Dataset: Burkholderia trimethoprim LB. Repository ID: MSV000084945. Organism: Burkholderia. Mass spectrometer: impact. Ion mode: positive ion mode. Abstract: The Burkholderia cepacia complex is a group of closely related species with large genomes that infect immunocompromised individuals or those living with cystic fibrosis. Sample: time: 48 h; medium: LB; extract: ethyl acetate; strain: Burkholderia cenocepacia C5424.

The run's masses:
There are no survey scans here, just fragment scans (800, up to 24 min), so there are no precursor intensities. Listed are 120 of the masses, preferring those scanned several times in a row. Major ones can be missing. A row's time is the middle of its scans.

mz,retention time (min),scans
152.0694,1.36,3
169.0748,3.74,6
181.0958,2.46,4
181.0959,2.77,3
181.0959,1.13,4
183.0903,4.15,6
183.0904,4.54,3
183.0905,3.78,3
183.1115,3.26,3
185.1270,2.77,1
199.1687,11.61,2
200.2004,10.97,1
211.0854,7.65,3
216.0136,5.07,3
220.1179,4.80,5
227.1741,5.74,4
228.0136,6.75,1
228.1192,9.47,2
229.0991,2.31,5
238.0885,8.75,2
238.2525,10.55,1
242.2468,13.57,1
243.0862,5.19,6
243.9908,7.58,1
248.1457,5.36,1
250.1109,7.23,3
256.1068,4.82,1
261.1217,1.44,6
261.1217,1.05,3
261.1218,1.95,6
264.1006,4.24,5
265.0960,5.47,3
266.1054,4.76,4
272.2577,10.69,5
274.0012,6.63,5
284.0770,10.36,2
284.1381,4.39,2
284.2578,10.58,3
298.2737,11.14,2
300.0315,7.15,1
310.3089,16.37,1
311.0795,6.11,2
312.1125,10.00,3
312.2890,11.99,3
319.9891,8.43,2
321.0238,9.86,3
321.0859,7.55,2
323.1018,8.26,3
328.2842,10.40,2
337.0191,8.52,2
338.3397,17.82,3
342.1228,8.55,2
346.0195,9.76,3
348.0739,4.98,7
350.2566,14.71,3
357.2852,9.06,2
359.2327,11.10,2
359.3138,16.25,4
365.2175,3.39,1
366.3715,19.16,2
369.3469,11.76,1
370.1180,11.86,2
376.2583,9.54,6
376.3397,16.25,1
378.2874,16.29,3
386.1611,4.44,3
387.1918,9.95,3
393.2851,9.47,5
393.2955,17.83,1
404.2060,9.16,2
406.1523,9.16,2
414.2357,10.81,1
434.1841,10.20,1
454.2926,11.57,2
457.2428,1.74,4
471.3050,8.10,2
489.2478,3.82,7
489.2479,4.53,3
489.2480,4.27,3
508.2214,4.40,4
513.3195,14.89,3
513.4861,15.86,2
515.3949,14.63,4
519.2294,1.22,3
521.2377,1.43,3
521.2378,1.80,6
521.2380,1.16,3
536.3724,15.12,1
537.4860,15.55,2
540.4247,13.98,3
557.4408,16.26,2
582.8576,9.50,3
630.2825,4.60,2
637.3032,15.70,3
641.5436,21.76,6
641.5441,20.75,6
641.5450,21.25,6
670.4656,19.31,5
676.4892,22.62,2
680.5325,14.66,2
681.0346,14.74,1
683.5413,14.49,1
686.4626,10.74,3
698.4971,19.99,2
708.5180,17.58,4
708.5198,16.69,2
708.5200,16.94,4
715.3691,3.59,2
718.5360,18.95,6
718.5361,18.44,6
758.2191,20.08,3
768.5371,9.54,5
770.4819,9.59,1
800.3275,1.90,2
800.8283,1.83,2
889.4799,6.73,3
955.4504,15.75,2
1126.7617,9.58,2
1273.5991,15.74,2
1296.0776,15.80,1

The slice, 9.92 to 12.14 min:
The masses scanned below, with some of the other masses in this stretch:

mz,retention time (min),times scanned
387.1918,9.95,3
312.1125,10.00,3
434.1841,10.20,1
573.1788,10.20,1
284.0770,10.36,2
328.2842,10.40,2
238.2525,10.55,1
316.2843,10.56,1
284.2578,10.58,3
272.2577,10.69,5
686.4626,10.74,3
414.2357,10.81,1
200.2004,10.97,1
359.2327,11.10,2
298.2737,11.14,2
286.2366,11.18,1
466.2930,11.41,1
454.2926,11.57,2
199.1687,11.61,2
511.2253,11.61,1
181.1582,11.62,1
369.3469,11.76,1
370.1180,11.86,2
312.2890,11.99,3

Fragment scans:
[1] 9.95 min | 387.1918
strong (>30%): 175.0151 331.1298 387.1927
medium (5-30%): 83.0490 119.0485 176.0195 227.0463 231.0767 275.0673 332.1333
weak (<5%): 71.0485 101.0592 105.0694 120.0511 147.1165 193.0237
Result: Tentative composition C19H32O6P+.
Candidates for C19H31O6P [M+H]+, with the chance of each:
- CC(C)(C)c1ccc(OP2(=O)OCC(CO)(CO)CO2)c(C(C)(C)C)c1 (in silico): 18%
- other: 82%
Peak assignments:
- 83.0490 = C5H7O+
- 119.0485 = C8H7O+
- 175.0151 = C6H8O4P+
- 227.0463 = C10H12O4P+
- 231.0767 = C10H16O4P+
- 275.0673 = C11H16O6P+
- 331.1298 = C15H24O6P+ loss of C4H8
- 387.1927 = precursor

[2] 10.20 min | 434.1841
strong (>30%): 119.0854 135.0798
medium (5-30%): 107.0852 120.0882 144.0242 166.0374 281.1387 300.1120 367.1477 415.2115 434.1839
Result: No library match. No formula scored well. By mass alone: 119.0854 C9H11+, 107.0852 C8H11+.

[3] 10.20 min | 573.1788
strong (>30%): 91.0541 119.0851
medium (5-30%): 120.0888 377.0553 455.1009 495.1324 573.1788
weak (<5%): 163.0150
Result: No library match. No formula scored well. By mass alone: 119.0851 C9H11+, 91.0541 C7H7+. Possible markers: 91.0541 (benzyl or tropylium).

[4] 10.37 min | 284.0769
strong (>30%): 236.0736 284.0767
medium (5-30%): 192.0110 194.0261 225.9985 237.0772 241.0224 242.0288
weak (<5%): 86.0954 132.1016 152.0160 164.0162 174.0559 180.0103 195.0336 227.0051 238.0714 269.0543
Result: Likely formula C13H17NO2S2 ([M+H]+, ion C13H18NO2S2+).
Peak assignments:
- 164.0162 = C8H6NOS+
- 192.0110 = C9H6NO2S+
- 194.0261 = C9H8NO2S+ loss of C4H10S
- 225.9985 = C9H8NO2S2+ loss of C4H10
- 236.0736 = C12H14NO2S+ loss of CH4S
- 238.0714 = C12H16NS2+ loss of CH2O2
- 241.0224 = C10H11NO2S2+•
- 242.0288 = C10H12NO2S2+ loss of C3H6
- 284.0767 = precursor

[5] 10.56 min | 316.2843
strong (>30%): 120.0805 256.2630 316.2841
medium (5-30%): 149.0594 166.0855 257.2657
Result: Tentative composition C18H38NO3+.
Peak assignments:
- 120.0805 = C8H10N+
- 256.2630 = C16H34NO+ loss of C2H4O2
- 316.2841 = precursor

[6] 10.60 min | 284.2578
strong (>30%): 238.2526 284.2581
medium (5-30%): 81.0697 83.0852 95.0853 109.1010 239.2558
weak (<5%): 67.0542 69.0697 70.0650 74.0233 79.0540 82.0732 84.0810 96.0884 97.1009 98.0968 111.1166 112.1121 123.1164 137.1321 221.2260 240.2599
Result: Likely formula C17H33NO2 ([M+H]+, ion C17H34NO2+).
Candidates for C17H33NO2 [M+H]+, with the chance of each:
- CCCCCCCCCCCC1CCCC(C(=O)O)N1 (in silico): 9%
- CCCCCCC=CCCCCCCCC(N)C(=O)O (in silico): 8%
- 5-dodecylpyrrolidine-2-carboxylic acid, CCCCCCCCCCCCC1CCC(C(=O)O)N1: 8%
- other: 75%
Peak assignments:
- 67.0542 = C5H7+
- 81.0697 = C6H9+
- 83.0852 = C6H11+
- 95.0853 = C7H11+
- 97.1009 = C7H13+
- 109.1010 = C8H13+
- 238.2526 = C16H32N+ loss of CH2O2
- 284.2581 = precursor

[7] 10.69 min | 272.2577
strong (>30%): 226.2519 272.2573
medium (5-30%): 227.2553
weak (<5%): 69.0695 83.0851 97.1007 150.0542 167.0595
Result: [M+H]+ of C16H33NO2; a weak lead is 2-aminohexadecanoic acid, CCCCCCCCCCCCCCC(N)C(=O)O or something close to it. Class: Carboxylic acids and derivatives.
Peak assignments:
- 83.0851 = C6H11+
- 226.2519 = C15H32N+ loss of CH2O2
- 272.2573 = precursor

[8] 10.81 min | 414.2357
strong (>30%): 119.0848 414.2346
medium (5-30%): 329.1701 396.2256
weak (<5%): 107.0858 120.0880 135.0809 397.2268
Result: Tentative composition C21H33N3NaO4+. This ion alone may not settle the call.
Peak assignments:
- 107.0858 = C8H11+
- 119.0848 = C9H11+
- 135.0809 = C9H11O+
- 329.1701 = C18H26NaO4+ loss of C3H7N3
- 396.2256 = C21H31N3NaO3+ loss of H2O
- 414.2346 = precursor

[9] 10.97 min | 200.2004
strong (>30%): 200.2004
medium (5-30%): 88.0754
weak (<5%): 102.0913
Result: [M+H]+ of C12H25NO; a weak lead is Dodecanamide, CCCCCCCCCCCC(N)=O or something close to it.
Peak assignments:
- 88.0754 = C4H10NO+
- 102.0913 = C5H12NO+ loss of C7H14
- 200.2004 = precursor

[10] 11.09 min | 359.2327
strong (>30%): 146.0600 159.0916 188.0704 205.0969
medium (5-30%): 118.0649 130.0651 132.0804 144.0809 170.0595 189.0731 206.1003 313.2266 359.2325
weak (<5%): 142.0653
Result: Putatively C10:0 N-Acyl Tryptophan (C21H30N2O3, [M+H]+): CCCCCCCCCC(=O)NC(Cc1c[nH]c2ccccc12)C(=O)O.
Peak assignments:
- 118.0649 = C8H8N+
- 130.0651 = C9H8N+ indolylmethyl (quinolinium)
- 132.0804 = C9H10N+
- 144.0809 = C10H10N+
- 146.0600 = C9H8NO+
- 159.0916 = C10H11N2+ tryptophan immonium
- 170.0595 = C11H8NO+
- 188.0704 = C11H10NO2+
- 205.0969 = C11H13N2O2+
- 313.2266 = C20H29N2O+ loss of CH2O2
- 359.2325 = precursor

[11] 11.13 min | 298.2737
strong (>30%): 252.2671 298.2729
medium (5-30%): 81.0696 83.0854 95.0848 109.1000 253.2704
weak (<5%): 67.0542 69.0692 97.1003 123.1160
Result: Likely formula C18H35NO2 ([M+H]+, ion C18H36NO2+).
Candidates for C18H35NO2 [M+H]+, with the chance of each:
- 2-aminooctadec-9-enoic acid, CCCCCCCCC=CCCCCCCC(N)C(=O)O: 41%
- 6-dodecylpiperidine-2-carboxylic acid, CCCCCCCCCCCCC1CCCC(C(=O)O)N1: 6%
- other: 53%
Peak assignments:
- 81.0696 = C6H9+
- 83.0854 = C6H11+
- 95.0848 = C7H11+
- 109.1000 = C8H13+
- 252.2671 = C17H34N+ loss of CH2O2
- 298.2729 = precursor

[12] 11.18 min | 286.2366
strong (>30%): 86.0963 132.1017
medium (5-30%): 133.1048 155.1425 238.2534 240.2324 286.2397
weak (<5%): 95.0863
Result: [M+H]+ of C16H31NO3; a weak lead is 2-(decanoylamino)hexanoic acid, CCCCCCCCCC(=O)NC(CCCC)C(=O)O or something close to it. Class: Carboxylic acids and derivatives.
Peak assignments:
- 86.0963 = C5H12N+
- 95.0863 = C7H11+
- 132.1017 = C6H14NO2+
- 155.1425 = C10H19O+
- 240.2324 = C15H30NO+ loss of CH2O2
- 286.2397 = precursor

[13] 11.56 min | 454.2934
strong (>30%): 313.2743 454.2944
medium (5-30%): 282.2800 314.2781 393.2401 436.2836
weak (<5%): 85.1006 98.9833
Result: [M+H]+ of LPE 16:0, C21H44NO7P; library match, given at the level the spectrum supports. Belongs to lysophosphatidylethanolamine.
Peak assignments:
- 282.2800 = C18H36NO+
- 313.2743 = C19H37O3+
- 393.2401 = C19H38O6P+ loss of C2H7NO
- 436.2836 = C21H43NO6P+ loss of H2O
- 454.2944 = precursor

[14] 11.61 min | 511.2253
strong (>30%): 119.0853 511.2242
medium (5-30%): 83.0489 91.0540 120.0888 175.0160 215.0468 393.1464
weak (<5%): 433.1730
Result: Tentative composition C29H36O6P+. A better scan would help confirm this.
Peak assignments:
- 83.0489 = C5H7O+
- 91.0540 = C7H7+
- 119.0853 = C9H11+
- 433.1730 = C23H30O6P+ loss of C6H6
- 511.2242 = precursor

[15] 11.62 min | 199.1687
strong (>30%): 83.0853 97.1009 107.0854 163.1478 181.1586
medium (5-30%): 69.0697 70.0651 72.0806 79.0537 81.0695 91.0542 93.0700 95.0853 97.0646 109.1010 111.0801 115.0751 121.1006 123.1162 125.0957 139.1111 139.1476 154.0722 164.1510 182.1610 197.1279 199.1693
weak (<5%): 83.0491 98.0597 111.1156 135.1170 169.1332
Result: [M+H]+ of C12H22O2, probably 5-Dodecanolide, CCCCCCCC1CCCC(=O)O1.
Candidates for C12H22O2 [M+H]+, with the chance of each:
- 5-Dodecanolide, CCCCCCCC1CCCC(=O)O1: 71%
- gamma-Dodecalactone, CCCCCCCCC1CCC(=O)O1: 5%
- 7-Hexyloxepan-2-one, CCCCCCC1CCCCC(=O)O1: 5%
- other: 19%
Peak assignments:
- 69.0697 = C5H9+
- 79.0537 = C6H7+
- 81.0695 = C6H9+
- 83.0491 = C5H7O+
- 83.0853 = C6H11+
- 91.0542 = C7H7+
- 93.0700 = C7H9+
- 95.0853 = C7H11+
- 97.0646 = C6H9O+
- 97.1009 = C7H13+
- 107.0854 = C8H11+
- 109.1010 = C8H13+ loss of C4H10O2
- 111.0801 = C7H11O+ loss of C5H12O
- 115.0751 = C6H11O2+ loss of C6H12
- 121.1006 = C9H13+
- 123.1162 = C9H15+ loss of C3H8O2
- 125.0957 = C8H13O+ loss of C4H10O
- 139.1111 = C9H15O+ loss of C3H8O
- 139.1476 = C10H19+ loss of C2H4O2
- 163.1478 = C12H19+ loss of 2 H2O
- 181.1586 = C12H21O+ loss of H2O
- 199.1693 = precursor

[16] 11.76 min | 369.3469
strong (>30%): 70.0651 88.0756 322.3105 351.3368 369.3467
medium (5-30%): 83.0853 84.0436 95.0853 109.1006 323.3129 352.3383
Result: Likely formula C22H44N2O2 ([M+H]+, ion C22H45N2O2+).
Peak assignments:
- 70.0651 = C4H8N+
- 83.0853 = C6H11+
- 84.0436 = C4H6NO+
- 88.0756 = C4H10NO+
- 95.0853 = C7H11+
- 109.1006 = C8H13+
- 322.3105 = C21H40NO+ loss of CH5NO
- 351.3368 = C22H43N2O+ loss of H2O
- 369.3467 = precursor

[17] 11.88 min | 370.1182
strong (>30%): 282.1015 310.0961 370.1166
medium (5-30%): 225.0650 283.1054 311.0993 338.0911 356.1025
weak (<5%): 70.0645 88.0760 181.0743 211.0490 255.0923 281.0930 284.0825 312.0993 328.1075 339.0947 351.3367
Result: [M+H]+ of C22H15N3O3; a weak lead is COC(=O)c1cc2c([nH]c3ccccc32)c(C(=O)c2c[nH]c3ccccc23)n1 or something close to it.
Candidates for C22H15N3O3 [M+H]+, with the chance of each:
- COC(=O)c1cc2c([nH]c3ccccc32)c(C(=O)c2c[nH]c3ccccc23)n1: 41%
- COC(=O)c1cc2c([nH]c3ccccc32)c(=O)c(-c2c[nH]c3ccccc23)n1 (in silico): 6%
- other: 53%
Peak assignments:
- 225.0650 = C13H9N2O2+
- 282.1015 = C19H12N3+ loss of C3H4O3
- 310.0961 = C20H12N3O+ loss of C2H4O2
- 338.0911 = C21H12N3O2+ loss of CH4O
- 356.1025 = C21H14N3O3+ loss of CH2
- 370.1166 = precursor

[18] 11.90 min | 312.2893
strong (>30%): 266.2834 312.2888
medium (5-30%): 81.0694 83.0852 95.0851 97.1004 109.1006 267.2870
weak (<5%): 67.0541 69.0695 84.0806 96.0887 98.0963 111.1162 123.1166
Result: Likely formula C19H37NO2 ([M+H]+, ion C19H38NO2+). Class: Carboxylic acids and derivatives.
Peak assignments:
- 81.0694 = C6H9+
- 83.0852 = C6H11+
- 95.0851 = C7H11+
- 97.1004 = C7H13+
- 109.1006 = C8H13+
- 266.2834 = C18H36N+ loss of CH2O2
- 312.2888 = precursor

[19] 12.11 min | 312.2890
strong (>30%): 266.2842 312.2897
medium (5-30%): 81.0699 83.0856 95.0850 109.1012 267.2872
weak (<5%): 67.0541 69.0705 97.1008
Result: Likely formula C19H37NO2 ([M+H]+, ion C19H38NO2+). Class: Carboxylic acids and derivatives.
Peak assignments:
- 81.0699 = C6H9+
- 83.0856 = C6H11+
- 95.0850 = C7H11+
- 97.1008 = C7H13+
- 109.1012 = C8H13+
- 266.2842 = C18H36N+ loss of CH2O2
- 312.2897 = precursor

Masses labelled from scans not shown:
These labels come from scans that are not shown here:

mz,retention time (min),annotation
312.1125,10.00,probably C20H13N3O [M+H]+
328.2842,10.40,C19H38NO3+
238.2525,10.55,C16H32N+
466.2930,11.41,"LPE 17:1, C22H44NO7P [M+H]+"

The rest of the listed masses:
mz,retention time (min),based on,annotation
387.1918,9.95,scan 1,tentatively C19H32O6P+
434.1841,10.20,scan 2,unknown
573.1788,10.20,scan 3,unknown
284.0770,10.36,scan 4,probably C13H17NO2S2 [M+H]+
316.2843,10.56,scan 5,tentatively C18H38NO3+
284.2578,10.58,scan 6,probably C17H33NO2 [M+H]+
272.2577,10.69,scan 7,"tentatively 2-aminohexadecanoic acid or an isomer, C16H33NO2 [M+H]+"
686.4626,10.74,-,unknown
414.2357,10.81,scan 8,tentatively C21H33N3NaO4+
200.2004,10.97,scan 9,"tentatively Dodecanamide or an isomer, C12H25NO [M+H]+, usually a lab contaminant"
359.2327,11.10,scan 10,"putatively C10:0 N-Acyl Tryptophan, C21H30N2O3 [M+H]+"
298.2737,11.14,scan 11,probably C18H35NO2 [M+H]+
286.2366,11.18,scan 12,"tentatively 2-(decanoylamino)hexanoic acid or an isomer, C16H31NO3 [M+H]+"
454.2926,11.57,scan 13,"putatively LPE 16:0, C21H44NO7P [M+H]+"
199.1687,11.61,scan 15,"likely 5-Dodecanolide, C12H22O2 [M+H]+"
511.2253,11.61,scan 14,tentatively C29H36O6P+
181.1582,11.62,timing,probably [M+H-H2O]+ of the molecule that gives 199.1687 (likely 5-Dodecanolide)
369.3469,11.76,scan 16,probably C22H44N2O2 [M+H]+
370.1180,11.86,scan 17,"tentatively COC(=O)c1cc2c([nH]c3ccccc32)c(C(=O)c2c[nH]c3ccccc23)n1 or an isomer, C22H15N3O3 [M+H]+"
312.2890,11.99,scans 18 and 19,probably C19H37NO2 [M+H]+

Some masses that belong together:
- At 11.61 min, 2 masses probably come from one molecule, likely 5-Dodecanolide (C12H22O2): 199.1687 [M+H]+ and 181.1582 [M+H-H2O]+.